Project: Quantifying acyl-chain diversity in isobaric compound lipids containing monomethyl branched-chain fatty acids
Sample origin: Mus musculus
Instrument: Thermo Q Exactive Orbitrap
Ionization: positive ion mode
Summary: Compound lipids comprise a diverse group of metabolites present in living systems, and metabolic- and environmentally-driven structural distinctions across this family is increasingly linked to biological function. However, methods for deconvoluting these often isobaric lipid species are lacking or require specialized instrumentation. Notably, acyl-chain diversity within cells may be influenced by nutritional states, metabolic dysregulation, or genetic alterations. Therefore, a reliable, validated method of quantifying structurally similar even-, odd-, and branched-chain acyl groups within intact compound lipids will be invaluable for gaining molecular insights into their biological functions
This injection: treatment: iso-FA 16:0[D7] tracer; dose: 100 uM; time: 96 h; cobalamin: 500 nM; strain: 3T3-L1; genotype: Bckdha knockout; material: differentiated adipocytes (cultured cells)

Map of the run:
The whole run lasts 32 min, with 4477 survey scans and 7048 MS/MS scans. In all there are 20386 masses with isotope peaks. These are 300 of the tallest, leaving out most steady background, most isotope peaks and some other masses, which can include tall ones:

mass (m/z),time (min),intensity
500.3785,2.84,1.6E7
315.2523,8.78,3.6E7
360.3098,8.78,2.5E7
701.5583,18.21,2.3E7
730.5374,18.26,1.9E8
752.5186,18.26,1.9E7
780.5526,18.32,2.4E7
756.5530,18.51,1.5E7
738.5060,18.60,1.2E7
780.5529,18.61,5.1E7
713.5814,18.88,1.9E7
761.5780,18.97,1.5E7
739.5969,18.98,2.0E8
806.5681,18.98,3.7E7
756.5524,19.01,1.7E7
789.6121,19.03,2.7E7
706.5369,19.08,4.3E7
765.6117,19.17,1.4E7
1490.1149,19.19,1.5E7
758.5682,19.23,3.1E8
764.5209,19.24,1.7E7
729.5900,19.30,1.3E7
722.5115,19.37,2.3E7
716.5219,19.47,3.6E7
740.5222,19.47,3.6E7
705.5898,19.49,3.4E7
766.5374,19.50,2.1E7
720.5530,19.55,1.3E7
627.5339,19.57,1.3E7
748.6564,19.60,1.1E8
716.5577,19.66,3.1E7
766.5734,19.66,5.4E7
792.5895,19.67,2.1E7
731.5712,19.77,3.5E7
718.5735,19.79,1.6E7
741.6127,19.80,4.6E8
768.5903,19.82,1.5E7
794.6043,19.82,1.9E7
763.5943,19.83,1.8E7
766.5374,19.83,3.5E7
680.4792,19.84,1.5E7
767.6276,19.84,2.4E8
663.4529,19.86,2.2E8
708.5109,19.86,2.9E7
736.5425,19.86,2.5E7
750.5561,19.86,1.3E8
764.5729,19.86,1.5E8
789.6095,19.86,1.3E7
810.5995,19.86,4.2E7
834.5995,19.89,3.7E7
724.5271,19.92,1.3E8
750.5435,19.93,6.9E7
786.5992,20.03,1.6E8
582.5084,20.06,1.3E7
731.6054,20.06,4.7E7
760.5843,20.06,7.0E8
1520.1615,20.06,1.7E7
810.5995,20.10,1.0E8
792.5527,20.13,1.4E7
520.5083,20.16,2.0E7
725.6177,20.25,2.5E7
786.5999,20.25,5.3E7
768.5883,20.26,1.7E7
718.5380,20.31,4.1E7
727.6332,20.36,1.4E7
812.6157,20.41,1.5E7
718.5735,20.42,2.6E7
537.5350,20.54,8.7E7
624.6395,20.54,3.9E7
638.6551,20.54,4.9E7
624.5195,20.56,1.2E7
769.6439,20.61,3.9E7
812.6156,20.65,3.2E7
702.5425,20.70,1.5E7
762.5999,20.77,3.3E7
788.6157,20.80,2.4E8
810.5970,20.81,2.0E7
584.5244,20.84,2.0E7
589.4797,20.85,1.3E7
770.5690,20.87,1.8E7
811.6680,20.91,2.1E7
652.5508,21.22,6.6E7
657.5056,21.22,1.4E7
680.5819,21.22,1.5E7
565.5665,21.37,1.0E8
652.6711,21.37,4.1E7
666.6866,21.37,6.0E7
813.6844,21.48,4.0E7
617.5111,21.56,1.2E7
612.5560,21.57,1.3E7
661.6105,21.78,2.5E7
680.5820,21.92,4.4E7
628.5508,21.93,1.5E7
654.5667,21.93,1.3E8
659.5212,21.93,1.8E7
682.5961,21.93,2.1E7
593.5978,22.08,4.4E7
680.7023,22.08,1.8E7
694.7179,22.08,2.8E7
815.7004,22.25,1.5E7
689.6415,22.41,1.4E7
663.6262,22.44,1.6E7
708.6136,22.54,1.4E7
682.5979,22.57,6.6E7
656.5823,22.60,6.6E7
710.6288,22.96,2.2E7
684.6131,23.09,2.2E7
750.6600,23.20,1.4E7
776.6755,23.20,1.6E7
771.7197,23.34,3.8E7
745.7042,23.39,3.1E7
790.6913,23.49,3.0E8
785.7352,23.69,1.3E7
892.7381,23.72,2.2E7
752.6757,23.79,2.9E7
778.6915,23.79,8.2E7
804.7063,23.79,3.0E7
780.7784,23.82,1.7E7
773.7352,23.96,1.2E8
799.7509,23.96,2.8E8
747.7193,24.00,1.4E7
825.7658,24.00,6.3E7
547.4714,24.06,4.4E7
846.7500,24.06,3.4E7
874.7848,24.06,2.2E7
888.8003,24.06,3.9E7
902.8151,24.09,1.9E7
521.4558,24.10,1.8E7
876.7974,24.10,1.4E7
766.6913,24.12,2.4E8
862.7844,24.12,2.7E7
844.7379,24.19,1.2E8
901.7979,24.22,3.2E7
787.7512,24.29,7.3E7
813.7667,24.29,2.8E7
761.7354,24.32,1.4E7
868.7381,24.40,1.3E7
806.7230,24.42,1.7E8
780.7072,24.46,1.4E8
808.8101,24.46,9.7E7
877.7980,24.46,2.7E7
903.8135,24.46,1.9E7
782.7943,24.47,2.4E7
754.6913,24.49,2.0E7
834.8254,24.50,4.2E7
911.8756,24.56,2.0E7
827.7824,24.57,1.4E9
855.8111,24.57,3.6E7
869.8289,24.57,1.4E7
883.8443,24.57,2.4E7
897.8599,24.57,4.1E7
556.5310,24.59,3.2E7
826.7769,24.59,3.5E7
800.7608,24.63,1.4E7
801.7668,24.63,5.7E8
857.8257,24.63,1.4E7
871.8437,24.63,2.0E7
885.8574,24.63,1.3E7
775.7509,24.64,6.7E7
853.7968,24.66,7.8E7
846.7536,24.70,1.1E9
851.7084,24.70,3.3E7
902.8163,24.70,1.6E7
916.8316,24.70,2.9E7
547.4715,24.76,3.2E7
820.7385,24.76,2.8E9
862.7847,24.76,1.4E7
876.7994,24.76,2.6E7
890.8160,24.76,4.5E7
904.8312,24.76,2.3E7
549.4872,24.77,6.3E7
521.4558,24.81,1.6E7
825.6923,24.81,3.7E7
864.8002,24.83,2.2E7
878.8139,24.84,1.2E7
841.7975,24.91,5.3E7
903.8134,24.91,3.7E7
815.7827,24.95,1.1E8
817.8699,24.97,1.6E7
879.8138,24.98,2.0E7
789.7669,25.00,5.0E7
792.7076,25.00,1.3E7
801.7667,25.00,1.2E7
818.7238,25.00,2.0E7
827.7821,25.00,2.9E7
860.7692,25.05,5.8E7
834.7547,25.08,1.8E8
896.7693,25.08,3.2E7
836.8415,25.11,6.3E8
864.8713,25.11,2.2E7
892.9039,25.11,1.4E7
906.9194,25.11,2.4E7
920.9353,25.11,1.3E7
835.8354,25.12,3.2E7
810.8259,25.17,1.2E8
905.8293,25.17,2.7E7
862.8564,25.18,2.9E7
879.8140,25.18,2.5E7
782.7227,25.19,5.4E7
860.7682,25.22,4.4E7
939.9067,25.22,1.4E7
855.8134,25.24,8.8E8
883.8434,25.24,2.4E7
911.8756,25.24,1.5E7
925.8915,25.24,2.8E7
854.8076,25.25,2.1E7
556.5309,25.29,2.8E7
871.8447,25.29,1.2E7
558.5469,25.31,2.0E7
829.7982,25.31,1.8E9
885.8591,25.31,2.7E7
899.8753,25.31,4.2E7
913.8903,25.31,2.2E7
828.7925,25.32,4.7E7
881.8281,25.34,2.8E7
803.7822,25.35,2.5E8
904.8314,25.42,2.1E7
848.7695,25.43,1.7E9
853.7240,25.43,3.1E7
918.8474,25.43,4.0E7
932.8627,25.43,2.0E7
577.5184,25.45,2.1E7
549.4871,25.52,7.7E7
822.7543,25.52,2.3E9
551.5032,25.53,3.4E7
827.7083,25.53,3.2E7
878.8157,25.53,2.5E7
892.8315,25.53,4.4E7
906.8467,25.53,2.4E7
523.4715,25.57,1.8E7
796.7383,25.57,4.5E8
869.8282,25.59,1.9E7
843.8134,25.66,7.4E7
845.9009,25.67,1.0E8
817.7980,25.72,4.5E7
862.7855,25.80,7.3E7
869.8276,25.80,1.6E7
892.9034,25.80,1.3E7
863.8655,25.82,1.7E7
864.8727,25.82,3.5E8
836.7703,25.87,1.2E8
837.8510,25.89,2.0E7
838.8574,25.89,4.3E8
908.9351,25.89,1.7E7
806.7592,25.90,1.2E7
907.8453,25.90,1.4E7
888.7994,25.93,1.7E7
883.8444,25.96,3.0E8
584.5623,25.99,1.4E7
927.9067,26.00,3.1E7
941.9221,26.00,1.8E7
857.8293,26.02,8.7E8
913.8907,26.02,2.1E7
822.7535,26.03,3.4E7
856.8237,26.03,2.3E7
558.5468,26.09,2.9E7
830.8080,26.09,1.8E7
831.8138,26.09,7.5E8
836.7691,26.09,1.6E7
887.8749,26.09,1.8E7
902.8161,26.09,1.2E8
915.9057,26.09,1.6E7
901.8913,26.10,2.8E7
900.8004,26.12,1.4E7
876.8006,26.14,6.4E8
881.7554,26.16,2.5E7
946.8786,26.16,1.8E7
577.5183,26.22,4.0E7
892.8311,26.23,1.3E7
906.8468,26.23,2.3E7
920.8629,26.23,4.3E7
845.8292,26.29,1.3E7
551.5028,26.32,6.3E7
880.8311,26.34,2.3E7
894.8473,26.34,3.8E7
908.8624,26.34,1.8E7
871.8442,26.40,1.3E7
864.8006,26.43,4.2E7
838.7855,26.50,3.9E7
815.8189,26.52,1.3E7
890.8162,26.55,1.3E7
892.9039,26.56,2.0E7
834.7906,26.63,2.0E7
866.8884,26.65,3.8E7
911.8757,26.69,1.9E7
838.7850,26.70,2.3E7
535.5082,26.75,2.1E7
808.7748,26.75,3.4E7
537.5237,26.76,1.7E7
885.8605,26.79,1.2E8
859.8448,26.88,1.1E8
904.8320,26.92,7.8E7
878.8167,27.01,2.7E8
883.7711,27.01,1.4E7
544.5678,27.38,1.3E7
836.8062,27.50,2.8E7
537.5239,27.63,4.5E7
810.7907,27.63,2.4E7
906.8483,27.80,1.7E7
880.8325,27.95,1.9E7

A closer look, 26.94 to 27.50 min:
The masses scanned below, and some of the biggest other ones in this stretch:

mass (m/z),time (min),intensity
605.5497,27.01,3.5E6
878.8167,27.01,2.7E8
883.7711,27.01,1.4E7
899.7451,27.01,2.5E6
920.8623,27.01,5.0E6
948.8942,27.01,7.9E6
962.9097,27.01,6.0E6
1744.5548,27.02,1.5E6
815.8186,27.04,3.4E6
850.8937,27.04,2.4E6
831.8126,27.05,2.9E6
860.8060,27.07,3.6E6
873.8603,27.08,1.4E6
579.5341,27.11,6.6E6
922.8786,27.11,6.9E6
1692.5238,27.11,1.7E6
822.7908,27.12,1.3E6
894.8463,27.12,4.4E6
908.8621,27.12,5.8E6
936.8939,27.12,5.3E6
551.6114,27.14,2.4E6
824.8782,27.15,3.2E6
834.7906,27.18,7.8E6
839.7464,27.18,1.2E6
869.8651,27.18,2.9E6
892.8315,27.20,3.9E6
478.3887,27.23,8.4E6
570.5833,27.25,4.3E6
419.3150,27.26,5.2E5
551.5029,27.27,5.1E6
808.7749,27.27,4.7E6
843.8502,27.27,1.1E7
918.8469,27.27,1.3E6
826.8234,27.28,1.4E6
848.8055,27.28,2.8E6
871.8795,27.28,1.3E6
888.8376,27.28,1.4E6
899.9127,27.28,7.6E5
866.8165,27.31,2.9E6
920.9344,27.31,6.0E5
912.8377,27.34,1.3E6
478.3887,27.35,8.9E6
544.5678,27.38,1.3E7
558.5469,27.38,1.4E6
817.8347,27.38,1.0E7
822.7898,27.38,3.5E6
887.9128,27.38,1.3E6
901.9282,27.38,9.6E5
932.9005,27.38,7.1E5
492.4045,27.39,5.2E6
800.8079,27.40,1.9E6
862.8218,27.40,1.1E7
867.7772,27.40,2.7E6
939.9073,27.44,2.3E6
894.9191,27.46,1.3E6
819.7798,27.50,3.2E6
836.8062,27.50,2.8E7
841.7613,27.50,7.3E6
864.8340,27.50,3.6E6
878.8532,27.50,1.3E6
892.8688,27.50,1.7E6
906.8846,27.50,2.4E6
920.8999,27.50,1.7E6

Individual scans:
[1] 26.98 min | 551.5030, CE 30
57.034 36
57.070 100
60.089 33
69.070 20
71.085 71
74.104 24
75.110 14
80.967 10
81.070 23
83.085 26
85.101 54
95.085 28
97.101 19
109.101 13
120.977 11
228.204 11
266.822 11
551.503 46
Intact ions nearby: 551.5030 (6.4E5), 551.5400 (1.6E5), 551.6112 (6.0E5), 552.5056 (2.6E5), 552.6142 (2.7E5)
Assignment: Fragment formulas: 71.085 C5H11+, 57.070 C4H9+. Tentative composition C35H67O4+. The spectrum may be mixed.

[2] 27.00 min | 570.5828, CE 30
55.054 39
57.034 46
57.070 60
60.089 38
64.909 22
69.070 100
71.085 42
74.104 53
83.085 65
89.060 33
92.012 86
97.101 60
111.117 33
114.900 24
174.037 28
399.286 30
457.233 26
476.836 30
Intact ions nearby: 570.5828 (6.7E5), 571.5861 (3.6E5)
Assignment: Low-mass fragments fit 97.101 C7H13+, 83.085 C6H11+, 69.070 C5H9+, 57.070 C4H9+, 57.034 C3H5O+.

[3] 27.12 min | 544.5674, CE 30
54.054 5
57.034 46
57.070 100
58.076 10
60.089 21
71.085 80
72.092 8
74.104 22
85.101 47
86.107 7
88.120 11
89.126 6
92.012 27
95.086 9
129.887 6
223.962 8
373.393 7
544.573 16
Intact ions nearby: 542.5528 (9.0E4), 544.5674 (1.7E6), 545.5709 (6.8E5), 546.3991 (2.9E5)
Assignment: Low-mass fragments fit 95.086 C7H11+, 85.101 C6H13+, 71.085 C5H11+, 57.070 C4H9+, 57.034 C3H5O+.

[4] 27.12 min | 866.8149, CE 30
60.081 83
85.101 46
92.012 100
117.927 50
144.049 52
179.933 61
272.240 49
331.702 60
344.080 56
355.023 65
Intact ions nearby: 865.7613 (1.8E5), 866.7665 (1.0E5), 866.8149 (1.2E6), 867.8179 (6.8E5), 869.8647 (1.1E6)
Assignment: Tentative composition C54H108NO6+.

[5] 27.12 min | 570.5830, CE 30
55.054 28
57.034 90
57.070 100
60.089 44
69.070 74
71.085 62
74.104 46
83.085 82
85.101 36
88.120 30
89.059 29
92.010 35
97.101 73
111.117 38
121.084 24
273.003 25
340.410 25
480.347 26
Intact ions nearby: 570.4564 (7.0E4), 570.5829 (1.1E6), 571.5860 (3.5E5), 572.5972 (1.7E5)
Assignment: Low-mass fragments fit 97.101 C7H13+, 83.085 C6H11+, 69.070 C5H9+, 57.070 C4H9+, 57.034 C3H5O+. Tentative formulas, best first: C36H76NO3+ 0.32.

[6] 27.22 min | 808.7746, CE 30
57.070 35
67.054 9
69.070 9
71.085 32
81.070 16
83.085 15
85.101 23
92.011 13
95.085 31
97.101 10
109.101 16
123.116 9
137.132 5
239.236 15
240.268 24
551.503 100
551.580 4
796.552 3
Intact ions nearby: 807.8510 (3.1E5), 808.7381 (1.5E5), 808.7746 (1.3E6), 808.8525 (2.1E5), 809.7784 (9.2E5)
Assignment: Assigned product ions: 551.503 C35H67O4+, 57.070 C4H9+. Tentative composition C51H102NO5+.

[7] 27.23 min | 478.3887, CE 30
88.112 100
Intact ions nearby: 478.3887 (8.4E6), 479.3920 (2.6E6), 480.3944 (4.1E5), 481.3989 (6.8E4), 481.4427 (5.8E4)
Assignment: Tentative composition C29H52NO4+.

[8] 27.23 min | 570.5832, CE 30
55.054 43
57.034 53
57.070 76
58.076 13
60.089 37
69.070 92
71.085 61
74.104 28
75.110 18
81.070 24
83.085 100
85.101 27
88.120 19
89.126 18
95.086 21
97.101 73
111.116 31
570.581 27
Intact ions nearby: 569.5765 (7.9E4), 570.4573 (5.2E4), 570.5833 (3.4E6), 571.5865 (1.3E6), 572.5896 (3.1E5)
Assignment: Low-mass fragments fit 97.101 C7H13+, 83.085 C6H11+, 71.085 C5H11+, 69.070 C5H9+, 57.070 C4H9+. Tentative formulas, best first: C36H76NO3+ 0.37.

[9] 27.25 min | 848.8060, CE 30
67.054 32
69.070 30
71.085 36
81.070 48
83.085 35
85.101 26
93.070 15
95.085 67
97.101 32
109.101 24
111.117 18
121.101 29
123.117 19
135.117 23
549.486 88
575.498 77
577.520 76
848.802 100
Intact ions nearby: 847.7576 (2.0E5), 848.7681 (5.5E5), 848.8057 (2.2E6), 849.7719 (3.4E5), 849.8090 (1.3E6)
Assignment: Tentative composition C54H106NO5+. This ion alone may not settle the call.

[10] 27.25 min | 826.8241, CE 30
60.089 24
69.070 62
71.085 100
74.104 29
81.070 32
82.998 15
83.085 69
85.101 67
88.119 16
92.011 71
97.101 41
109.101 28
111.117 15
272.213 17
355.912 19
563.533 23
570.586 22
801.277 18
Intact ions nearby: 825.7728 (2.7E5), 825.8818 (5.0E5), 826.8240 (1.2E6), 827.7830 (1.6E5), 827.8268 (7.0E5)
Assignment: Low-mass fragments fit 97.101 C7H13+, 85.101 C6H13+, 83.085 C6H11+, 71.085 C5H11+, 69.070 C5H9+.

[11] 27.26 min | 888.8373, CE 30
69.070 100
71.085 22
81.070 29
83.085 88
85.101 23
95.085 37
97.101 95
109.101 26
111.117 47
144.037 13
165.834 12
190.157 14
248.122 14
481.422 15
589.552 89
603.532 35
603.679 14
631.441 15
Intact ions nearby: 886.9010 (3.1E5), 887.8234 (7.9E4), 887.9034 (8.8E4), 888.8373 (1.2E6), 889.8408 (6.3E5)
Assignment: Assigned ions: 589.552 C39H73O3+, 97.101 C7H13+, 69.070 C5H9+. Tentative composition C57H110NO5+.

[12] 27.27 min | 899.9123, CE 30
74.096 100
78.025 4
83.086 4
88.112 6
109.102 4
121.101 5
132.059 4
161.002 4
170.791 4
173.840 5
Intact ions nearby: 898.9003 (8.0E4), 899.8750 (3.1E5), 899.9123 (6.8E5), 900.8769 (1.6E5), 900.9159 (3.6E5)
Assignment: Low-mass fragments fit 121.101 C9H13+, 88.112 C5H14N+, 74.096 C4H12N+.

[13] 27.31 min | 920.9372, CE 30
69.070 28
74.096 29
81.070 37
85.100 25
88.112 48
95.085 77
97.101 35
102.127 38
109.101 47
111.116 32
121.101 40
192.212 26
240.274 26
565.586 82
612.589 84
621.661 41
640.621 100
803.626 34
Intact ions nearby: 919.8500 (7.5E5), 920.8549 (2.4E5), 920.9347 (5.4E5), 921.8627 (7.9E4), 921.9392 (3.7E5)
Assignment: Low-mass fragments fit 121.101 C9H13+, 109.101 C8H13+, 102.127 C6H16N+, 95.085 C7H11+, 88.112 C5H14N+.

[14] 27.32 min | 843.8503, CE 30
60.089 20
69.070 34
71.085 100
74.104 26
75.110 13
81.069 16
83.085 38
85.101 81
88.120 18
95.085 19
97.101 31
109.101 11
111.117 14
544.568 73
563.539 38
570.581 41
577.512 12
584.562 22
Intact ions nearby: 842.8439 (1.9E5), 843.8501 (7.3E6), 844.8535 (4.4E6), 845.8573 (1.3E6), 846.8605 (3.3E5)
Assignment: Low-mass fragments fit 97.101 C7H13+, 85.101 C6H13+, 83.085 C6H11+, 71.085 C5H11+, 69.070 C5H9+.

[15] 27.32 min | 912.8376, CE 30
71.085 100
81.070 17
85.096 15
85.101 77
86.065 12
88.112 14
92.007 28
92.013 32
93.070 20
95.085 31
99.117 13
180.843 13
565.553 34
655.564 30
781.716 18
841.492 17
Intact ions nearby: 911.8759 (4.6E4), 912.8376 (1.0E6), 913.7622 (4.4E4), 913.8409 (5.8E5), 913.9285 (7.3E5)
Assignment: Tentative composition C59H110NO5+. This ion alone may not settle the call.

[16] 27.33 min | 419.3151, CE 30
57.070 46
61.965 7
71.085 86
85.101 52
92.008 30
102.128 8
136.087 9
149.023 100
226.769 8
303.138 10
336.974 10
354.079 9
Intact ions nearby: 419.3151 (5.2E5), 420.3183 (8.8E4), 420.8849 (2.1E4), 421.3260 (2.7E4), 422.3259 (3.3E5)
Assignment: Peaks explained: 149.023 C8H5O3+, 85.101 C6H13+, 71.085 C5H11+, 57.070 C4H9+. Ion C26H43O4+, likely [M+H]+ of C26H42O4; structure open. Class: Benzene and substituted derivatives.

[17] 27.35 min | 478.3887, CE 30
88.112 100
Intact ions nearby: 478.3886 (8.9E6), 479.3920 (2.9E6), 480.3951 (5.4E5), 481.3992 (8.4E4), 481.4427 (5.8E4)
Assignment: Tentative composition C29H52NO4+.

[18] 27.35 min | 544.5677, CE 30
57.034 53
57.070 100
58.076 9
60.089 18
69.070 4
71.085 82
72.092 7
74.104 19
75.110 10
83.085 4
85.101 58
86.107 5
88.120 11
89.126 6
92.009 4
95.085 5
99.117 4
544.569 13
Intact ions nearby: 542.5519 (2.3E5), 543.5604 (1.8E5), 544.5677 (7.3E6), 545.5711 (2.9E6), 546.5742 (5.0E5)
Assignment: Low-mass fragments fit 95.085 C7H11+, 85.101 C6H13+, 71.085 C5H11+, 57.070 C4H9+, 57.034 C3H5O+.

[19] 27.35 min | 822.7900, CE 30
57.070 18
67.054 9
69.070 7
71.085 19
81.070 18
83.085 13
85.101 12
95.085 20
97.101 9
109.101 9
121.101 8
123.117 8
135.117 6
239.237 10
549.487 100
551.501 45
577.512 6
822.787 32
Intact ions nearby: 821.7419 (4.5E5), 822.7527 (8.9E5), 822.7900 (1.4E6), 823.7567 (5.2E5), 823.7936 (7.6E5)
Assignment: Fragment formulas: 551.501 C35H67O4+, 95.085 C7H11+, 81.070 C6H9+, 71.085 C5H11+. Tentative composition C52H104NO5+.

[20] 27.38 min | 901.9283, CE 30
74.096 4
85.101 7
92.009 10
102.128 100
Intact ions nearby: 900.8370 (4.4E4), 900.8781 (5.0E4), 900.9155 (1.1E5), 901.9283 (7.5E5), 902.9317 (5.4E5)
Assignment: Low-mass fragments fit 102.128 C6H16N+, 85.101 C6H13+.

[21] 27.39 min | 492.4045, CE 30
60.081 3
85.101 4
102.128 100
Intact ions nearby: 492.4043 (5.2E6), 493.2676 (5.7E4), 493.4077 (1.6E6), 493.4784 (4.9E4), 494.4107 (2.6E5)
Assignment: Tentative composition C30H54NO4+.

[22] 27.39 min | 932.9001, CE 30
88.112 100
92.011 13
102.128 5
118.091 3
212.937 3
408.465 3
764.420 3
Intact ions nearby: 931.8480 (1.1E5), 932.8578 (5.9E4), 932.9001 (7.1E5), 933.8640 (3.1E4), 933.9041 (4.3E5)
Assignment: Low-mass fragments fit 102.128 C6H16N+, 88.112 C5H14N+.

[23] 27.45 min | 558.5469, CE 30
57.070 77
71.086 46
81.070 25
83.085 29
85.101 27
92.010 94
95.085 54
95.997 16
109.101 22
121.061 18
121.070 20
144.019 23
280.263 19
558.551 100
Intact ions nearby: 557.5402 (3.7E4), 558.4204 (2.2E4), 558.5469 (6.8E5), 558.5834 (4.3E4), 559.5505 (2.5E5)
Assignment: Low-mass fragments fit 95.085 C7H11+, 85.101 C6H13+, 83.085 C6H11+, 71.086 C5H11+, 57.070 C4H9+. Tentative formulas, best first: C34H72NO4+ 0.45.

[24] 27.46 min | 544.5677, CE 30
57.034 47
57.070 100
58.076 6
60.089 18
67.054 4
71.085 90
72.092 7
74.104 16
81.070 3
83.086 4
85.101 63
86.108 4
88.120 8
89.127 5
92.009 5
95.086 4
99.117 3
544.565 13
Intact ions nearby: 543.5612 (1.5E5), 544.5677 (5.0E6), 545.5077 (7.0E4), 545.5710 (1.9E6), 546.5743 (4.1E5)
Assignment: Low-mass fragments fit 85.101 C6H13+, 71.085 C5H11+, 57.070 C4H9+, 57.034 C3H5O+.

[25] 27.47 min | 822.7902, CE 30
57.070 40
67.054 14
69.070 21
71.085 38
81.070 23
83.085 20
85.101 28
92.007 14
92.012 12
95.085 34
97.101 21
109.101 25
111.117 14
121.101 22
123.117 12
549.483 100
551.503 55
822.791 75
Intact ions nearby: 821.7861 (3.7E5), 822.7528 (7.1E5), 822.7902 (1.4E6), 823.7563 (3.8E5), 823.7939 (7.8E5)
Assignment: Tentative composition C52H104NO5+.

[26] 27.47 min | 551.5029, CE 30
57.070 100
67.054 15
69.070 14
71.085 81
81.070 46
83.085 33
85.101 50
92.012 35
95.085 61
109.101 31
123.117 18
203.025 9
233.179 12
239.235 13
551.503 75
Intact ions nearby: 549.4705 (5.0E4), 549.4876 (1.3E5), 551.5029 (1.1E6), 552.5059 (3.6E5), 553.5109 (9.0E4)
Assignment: Assigned product ions: 71.085 C5H11+, 57.070 C4H9+. Tentative composition C35H67O4+.

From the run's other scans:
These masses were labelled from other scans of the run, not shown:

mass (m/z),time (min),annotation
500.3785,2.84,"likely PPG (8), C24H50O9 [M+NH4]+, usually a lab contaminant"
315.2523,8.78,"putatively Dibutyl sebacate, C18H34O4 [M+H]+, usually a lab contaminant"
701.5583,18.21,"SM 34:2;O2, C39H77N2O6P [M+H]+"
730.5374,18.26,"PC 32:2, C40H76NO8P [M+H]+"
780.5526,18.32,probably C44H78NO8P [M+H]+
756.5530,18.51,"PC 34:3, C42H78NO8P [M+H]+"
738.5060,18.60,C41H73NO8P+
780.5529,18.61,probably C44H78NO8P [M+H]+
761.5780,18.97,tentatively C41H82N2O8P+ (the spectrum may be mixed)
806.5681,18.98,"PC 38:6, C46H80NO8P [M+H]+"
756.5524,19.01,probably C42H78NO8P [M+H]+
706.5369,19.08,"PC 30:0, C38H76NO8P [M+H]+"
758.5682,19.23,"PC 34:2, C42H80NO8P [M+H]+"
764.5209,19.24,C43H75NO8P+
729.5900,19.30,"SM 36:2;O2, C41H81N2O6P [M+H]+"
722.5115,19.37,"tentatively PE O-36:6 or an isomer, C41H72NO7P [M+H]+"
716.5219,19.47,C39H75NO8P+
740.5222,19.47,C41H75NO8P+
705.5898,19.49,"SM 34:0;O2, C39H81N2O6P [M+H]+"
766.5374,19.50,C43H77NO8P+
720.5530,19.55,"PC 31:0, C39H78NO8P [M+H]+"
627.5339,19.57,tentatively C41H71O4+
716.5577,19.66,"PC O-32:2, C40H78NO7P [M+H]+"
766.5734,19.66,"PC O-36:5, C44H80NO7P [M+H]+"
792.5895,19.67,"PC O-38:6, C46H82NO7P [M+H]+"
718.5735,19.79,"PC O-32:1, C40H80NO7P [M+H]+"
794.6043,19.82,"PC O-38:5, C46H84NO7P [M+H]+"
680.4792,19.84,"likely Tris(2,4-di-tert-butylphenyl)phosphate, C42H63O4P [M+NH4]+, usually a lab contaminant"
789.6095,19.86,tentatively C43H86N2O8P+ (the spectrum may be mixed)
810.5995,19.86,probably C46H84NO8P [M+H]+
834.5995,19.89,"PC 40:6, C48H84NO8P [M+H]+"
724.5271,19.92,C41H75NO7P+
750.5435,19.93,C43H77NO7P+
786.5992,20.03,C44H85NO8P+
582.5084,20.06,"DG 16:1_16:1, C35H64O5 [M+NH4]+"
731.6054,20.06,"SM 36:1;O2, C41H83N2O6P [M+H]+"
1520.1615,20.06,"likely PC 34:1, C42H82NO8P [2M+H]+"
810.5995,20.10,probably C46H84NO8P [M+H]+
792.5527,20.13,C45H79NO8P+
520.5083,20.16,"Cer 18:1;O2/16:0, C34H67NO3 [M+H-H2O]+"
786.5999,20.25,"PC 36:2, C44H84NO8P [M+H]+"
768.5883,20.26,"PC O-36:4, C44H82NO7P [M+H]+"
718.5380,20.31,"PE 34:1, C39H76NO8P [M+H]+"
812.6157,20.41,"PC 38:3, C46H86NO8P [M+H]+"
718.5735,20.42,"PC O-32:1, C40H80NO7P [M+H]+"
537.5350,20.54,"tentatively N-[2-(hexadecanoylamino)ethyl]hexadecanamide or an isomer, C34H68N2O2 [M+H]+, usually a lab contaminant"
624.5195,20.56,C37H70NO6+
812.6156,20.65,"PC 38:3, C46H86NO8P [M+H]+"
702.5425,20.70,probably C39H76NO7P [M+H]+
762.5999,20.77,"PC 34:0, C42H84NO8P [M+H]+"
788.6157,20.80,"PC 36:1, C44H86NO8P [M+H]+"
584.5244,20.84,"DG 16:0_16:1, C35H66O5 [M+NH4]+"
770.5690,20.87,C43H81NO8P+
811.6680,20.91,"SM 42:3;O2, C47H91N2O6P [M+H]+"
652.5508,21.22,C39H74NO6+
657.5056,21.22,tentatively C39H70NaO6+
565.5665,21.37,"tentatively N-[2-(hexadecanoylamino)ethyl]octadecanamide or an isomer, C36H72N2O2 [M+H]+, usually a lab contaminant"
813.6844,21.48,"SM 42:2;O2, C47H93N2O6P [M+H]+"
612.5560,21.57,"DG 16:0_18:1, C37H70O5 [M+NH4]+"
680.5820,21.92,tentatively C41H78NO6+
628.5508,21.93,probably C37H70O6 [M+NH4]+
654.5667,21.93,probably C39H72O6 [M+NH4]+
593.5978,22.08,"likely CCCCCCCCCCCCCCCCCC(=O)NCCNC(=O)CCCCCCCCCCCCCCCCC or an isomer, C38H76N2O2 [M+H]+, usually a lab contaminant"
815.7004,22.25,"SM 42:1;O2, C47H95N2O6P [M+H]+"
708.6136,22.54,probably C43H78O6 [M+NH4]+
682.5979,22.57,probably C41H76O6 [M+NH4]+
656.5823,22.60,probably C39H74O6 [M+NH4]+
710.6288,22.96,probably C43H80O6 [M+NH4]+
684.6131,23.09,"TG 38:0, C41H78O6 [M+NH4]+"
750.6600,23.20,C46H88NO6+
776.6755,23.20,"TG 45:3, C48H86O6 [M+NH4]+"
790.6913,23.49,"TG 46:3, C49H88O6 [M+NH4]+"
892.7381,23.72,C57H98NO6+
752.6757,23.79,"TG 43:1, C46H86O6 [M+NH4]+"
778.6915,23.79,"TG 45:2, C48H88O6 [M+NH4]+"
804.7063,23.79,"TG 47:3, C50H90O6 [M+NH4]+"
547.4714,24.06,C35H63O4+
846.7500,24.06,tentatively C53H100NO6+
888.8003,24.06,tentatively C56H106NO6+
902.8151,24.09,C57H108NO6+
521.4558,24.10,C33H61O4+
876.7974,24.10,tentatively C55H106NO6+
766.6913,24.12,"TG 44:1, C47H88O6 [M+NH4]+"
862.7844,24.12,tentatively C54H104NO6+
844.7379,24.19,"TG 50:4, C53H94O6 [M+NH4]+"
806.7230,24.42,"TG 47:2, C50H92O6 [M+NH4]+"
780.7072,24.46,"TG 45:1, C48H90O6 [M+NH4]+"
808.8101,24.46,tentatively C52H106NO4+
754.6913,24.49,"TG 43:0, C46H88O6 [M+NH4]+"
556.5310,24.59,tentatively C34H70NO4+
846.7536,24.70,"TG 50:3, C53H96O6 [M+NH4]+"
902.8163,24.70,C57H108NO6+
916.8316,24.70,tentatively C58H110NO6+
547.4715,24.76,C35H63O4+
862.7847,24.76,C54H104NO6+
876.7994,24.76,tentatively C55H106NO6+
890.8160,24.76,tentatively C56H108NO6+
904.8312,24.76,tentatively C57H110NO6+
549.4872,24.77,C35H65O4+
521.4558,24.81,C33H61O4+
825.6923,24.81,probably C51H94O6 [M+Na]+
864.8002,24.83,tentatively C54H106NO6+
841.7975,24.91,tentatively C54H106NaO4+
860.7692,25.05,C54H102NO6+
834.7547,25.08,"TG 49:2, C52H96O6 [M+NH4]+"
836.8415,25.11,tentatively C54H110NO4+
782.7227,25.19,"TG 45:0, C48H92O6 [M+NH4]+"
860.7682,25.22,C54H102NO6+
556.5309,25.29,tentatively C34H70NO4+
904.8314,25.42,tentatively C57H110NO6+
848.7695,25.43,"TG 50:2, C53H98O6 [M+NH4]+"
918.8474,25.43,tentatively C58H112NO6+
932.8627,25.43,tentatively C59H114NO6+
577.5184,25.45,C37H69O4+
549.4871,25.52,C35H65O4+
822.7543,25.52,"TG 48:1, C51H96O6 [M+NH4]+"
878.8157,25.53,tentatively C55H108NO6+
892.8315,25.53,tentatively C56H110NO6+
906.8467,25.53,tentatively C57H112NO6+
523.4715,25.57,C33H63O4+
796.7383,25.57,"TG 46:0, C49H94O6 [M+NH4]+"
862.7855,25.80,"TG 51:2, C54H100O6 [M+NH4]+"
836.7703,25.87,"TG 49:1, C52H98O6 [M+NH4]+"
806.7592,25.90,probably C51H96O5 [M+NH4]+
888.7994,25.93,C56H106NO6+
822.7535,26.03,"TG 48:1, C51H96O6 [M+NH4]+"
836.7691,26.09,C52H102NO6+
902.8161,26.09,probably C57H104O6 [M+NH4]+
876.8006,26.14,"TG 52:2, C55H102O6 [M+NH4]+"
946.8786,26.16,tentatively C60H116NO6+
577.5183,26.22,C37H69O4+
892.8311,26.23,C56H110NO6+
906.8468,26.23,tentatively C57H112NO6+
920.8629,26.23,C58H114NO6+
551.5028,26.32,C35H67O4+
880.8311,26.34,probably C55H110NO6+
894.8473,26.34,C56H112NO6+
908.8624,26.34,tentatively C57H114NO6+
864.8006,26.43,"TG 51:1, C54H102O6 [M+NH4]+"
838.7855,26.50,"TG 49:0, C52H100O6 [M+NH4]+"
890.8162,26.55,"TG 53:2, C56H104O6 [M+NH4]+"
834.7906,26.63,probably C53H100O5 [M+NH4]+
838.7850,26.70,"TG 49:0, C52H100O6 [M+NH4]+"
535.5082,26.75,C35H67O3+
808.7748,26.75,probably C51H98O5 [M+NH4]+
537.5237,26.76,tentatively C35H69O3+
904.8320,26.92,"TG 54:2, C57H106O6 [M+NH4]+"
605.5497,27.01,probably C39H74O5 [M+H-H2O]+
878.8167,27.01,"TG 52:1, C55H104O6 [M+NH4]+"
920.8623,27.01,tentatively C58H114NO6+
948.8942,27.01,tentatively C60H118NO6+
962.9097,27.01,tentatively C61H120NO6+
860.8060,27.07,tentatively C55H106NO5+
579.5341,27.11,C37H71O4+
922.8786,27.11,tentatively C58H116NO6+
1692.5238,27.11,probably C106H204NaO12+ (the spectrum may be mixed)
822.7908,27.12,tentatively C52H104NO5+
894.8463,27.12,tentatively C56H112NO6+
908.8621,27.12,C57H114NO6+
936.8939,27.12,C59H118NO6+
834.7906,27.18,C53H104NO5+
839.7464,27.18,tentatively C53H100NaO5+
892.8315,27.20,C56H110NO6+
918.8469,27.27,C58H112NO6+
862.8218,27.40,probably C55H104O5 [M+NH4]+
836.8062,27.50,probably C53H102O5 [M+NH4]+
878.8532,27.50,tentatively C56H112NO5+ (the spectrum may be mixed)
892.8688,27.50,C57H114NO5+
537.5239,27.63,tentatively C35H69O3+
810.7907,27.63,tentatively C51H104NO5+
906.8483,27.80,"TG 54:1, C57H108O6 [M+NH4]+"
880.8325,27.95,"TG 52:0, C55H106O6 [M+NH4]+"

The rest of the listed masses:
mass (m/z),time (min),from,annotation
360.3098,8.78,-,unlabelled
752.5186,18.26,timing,probably [M+Na]+ of the molecule that gives 730.5374 (PC 32:2)
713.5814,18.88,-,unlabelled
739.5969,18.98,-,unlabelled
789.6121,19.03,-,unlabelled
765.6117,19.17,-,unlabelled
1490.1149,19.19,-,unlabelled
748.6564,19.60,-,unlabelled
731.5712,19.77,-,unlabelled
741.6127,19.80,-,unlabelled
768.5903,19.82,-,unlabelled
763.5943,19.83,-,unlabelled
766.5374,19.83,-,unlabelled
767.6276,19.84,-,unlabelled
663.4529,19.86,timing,"probably [M+H]+ of the molecule that gives 680.4792 (likely Tris(2,4-di-tert-butylphenyl)phosphate), usually a lab contaminant"
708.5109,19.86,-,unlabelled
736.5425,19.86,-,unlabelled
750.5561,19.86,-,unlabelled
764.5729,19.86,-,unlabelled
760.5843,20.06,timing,probably [M+H]+ of the molecule that gives 1520.1615 (likely PC 34:1)
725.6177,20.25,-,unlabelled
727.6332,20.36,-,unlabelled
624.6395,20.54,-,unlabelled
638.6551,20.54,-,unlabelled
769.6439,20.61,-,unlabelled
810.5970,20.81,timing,probably [M+Na]+ of the molecule that gives 788.6157 (PC 36:1)
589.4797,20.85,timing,probably [M+Na]+ of the molecule that gives 584.5244 (DG 16:0_16:1)
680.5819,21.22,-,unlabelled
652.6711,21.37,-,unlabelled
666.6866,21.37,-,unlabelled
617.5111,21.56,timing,probably [M+Na]+ of the molecule that gives 612.5560 (DG 16:0_18:1)
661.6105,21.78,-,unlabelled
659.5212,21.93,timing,probably [M+Na]+ of the molecule that gives 654.5667 (C39H72O6)
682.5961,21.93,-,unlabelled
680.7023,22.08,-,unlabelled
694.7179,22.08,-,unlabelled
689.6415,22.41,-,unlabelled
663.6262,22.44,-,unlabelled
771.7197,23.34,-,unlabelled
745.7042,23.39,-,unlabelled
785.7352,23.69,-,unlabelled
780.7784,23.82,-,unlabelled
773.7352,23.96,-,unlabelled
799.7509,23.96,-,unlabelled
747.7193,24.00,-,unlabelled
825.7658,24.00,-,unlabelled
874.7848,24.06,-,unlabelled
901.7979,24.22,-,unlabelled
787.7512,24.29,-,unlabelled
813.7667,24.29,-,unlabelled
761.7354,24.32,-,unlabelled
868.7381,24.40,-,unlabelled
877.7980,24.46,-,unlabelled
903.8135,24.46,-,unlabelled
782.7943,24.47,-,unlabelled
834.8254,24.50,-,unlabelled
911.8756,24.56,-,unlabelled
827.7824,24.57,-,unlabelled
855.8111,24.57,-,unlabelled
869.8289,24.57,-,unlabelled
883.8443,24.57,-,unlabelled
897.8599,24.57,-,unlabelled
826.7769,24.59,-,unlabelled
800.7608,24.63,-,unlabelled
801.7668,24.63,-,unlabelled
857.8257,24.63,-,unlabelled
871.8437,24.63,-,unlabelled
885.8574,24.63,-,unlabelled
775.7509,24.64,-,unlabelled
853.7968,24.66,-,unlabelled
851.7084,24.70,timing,probably [M+Na]+ of the molecule that gives 846.7536 (TG 50:3)
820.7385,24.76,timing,probably [M+NH4]+ of the molecule that gives 825.6923 (C51H94O6)
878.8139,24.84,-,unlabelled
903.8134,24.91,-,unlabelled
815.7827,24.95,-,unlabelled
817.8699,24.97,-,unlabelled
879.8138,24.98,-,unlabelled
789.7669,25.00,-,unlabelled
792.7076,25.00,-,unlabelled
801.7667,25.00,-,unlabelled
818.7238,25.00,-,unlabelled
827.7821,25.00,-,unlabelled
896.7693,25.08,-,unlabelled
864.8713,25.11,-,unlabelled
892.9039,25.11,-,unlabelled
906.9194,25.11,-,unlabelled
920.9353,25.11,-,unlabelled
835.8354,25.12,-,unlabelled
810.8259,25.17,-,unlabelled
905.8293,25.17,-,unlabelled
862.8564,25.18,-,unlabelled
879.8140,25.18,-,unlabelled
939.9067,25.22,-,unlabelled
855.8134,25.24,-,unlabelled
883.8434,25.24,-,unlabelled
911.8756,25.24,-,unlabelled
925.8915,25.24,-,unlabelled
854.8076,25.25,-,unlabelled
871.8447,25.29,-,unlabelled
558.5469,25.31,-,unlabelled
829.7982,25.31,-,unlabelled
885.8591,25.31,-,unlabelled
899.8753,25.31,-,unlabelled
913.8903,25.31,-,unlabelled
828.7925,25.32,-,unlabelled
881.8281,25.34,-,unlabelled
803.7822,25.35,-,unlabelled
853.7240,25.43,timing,probably [M+Na]+ of the molecule that gives 848.7695 (TG 50:2)
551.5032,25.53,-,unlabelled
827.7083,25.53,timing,probably [M+Na]+ of the molecule that gives 822.7543 (TG 48:1)
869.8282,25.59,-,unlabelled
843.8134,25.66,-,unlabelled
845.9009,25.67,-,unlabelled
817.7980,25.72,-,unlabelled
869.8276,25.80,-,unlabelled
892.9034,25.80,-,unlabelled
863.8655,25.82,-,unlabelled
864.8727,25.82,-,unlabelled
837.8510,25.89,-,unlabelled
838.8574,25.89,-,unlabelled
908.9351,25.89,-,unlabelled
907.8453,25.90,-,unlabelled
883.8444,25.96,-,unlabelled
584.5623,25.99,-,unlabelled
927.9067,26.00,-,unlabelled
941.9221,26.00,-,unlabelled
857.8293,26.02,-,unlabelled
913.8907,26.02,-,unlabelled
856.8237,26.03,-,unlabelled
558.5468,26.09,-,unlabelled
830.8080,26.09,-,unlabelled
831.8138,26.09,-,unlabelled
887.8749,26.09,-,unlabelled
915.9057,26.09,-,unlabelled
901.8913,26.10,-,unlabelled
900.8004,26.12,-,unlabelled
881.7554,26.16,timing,probably [M+Na]+ of the molecule that gives 876.8006 (TG 52:2)
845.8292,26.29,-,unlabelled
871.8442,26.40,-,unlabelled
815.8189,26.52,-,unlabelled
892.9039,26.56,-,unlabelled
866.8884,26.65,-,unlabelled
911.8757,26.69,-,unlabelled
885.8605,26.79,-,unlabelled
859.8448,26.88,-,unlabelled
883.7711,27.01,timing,probably [M+Na]+ of the molecule that gives 878.8167 (TG 52:1)
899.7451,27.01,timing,probably [M+K]+ of the molecule that gives 878.8167 (TG 52:1)
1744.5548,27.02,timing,probably [2M+Na]+ of the molecule that gives 878.8167 (TG 52:1)
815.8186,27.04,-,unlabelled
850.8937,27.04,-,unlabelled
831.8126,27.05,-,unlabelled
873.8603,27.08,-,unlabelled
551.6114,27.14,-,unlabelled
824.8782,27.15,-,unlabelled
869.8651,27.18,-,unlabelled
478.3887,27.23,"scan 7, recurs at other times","tentatively C29H52NO4+ (perhaps background, or a peak's tail)"
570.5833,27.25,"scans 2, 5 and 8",unlabelled
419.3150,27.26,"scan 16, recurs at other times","probably C26H42O4 [M+H]+ (perhaps background, or a peak's tail)"
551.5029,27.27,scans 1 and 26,tentatively C35H67O4+ (the spectrum may be mixed)
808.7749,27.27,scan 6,tentatively C51H102NO5+
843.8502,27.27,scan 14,unlabelled
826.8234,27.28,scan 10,unlabelled
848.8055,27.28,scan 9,tentatively C54H106NO5+
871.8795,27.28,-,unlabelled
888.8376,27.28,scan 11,tentatively C57H110NO5+
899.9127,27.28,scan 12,unlabelled
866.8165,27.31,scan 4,tentatively C54H108NO6+
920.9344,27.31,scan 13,unlabelled
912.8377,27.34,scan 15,tentatively C59H110NO5+
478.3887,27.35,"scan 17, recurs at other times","tentatively C29H52NO4+ (perhaps background, or a peak's tail)"
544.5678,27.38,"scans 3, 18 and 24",unlabelled
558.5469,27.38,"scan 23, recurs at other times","unlabelled (perhaps background, or a peak's tail)"
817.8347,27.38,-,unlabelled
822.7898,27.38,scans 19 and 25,tentatively C52H104NO5+
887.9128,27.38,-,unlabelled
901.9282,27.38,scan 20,unlabelled
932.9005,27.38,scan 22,unlabelled
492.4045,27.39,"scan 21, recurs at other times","tentatively C30H54NO4+ (perhaps background, or a peak's tail)"
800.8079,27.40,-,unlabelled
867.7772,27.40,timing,probably [M+Na]+ of the molecule that gives 862.8218 (C55H104O5)
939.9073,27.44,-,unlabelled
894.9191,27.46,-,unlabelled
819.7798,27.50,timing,probably [M+H]+ of the molecule that gives 836.8062 (C53H102O5)
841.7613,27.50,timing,probably [M+Na]+ of the molecule that gives 836.8062 (C53H102O5)
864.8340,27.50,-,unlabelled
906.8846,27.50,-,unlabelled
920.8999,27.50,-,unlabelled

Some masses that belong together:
- At 18.26 min, 2 masses probably come from one molecule, PC 32:2 (C40H76NO8P): 730.5374 [M+H]+ and 752.5186 [M+Na]+.
- At 19.84 min, 2 masses probably come from one molecule, likely Tris(2,4-di-tert-butylphenyl)phosphate (C42H63O4P), usually a lab contaminant: 680.4792 [M+NH4]+ and 663.4529 [M+H]+.
- At 20.06 min, 2 masses probably come from one molecule, likely PC 34:1 (C42H82NO8P): 1520.1615 [2M+H]+ and 760.5843 [M+H]+.
- At 20.80 min, 2 masses probably come from one molecule, PC 36:1 (C44H86NO8P): 788.6157 [M+H]+ and 810.5970 [M+Na]+.
- At 20.84 min, 2 masses probably come from one molecule, DG 16:0_16:1 (C35H66O5): 584.5244 [M+NH4]+ and 589.4797 [M+Na]+.
- At 21.57 min, 2 masses probably come from one molecule, DG 16:0_18:1 (C37H70O5): 612.5560 [M+NH4]+ and 617.5111 [M+Na]+.
- At 21.93 min, 2 masses probably come from one molecule, C39H72O6: 654.5667 [M+NH4]+ and 659.5212 [M+Na]+.
- At 24.70 min, 2 masses probably come from one molecule, TG 50:3 (C53H96O6): 846.7536 [M+NH4]+ and 851.7084 [M+Na]+.
- At 24.81 min, 2 masses probably come from one molecule, C51H94O6: 825.6923 [M+Na]+ and 820.7385 [M+NH4]+.
- At 25.43 min, 2 masses probably come from one molecule, TG 50:2 (C53H98O6): 848.7695 [M+NH4]+ and 853.7240 [M+Na]+.
- At 25.52 min, 2 masses probably come from one molecule, TG 48:1 (C51H96O6): 822.7543 [M+NH4]+ and 827.7083 [M+Na]+.
- At 26.14 min, 2 masses probably come from one molecule, TG 52:2 (C55H102O6): 876.8006 [M+NH4]+ and 881.7554 [M+Na]+.
- At 27.01 min, 4 masses probably come from one molecule, TG 52:1 (C55H104O6): 878.8167 [M+NH4]+, 883.7711 [M+Na]+, 899.7451 [M+K]+ and 1744.5548 [2M+Na]+.
- At 27.40 min, 2 masses probably come from one molecule, C55H104O5: 862.8218 [M+NH4]+ and 867.7772 [M+Na]+.
- At 27.50 min, 3 masses probably come from one molecule, C53H102O5: 836.8062 [M+NH4]+, 819.7798 [M+H]+ and 841.7613 [M+Na]+.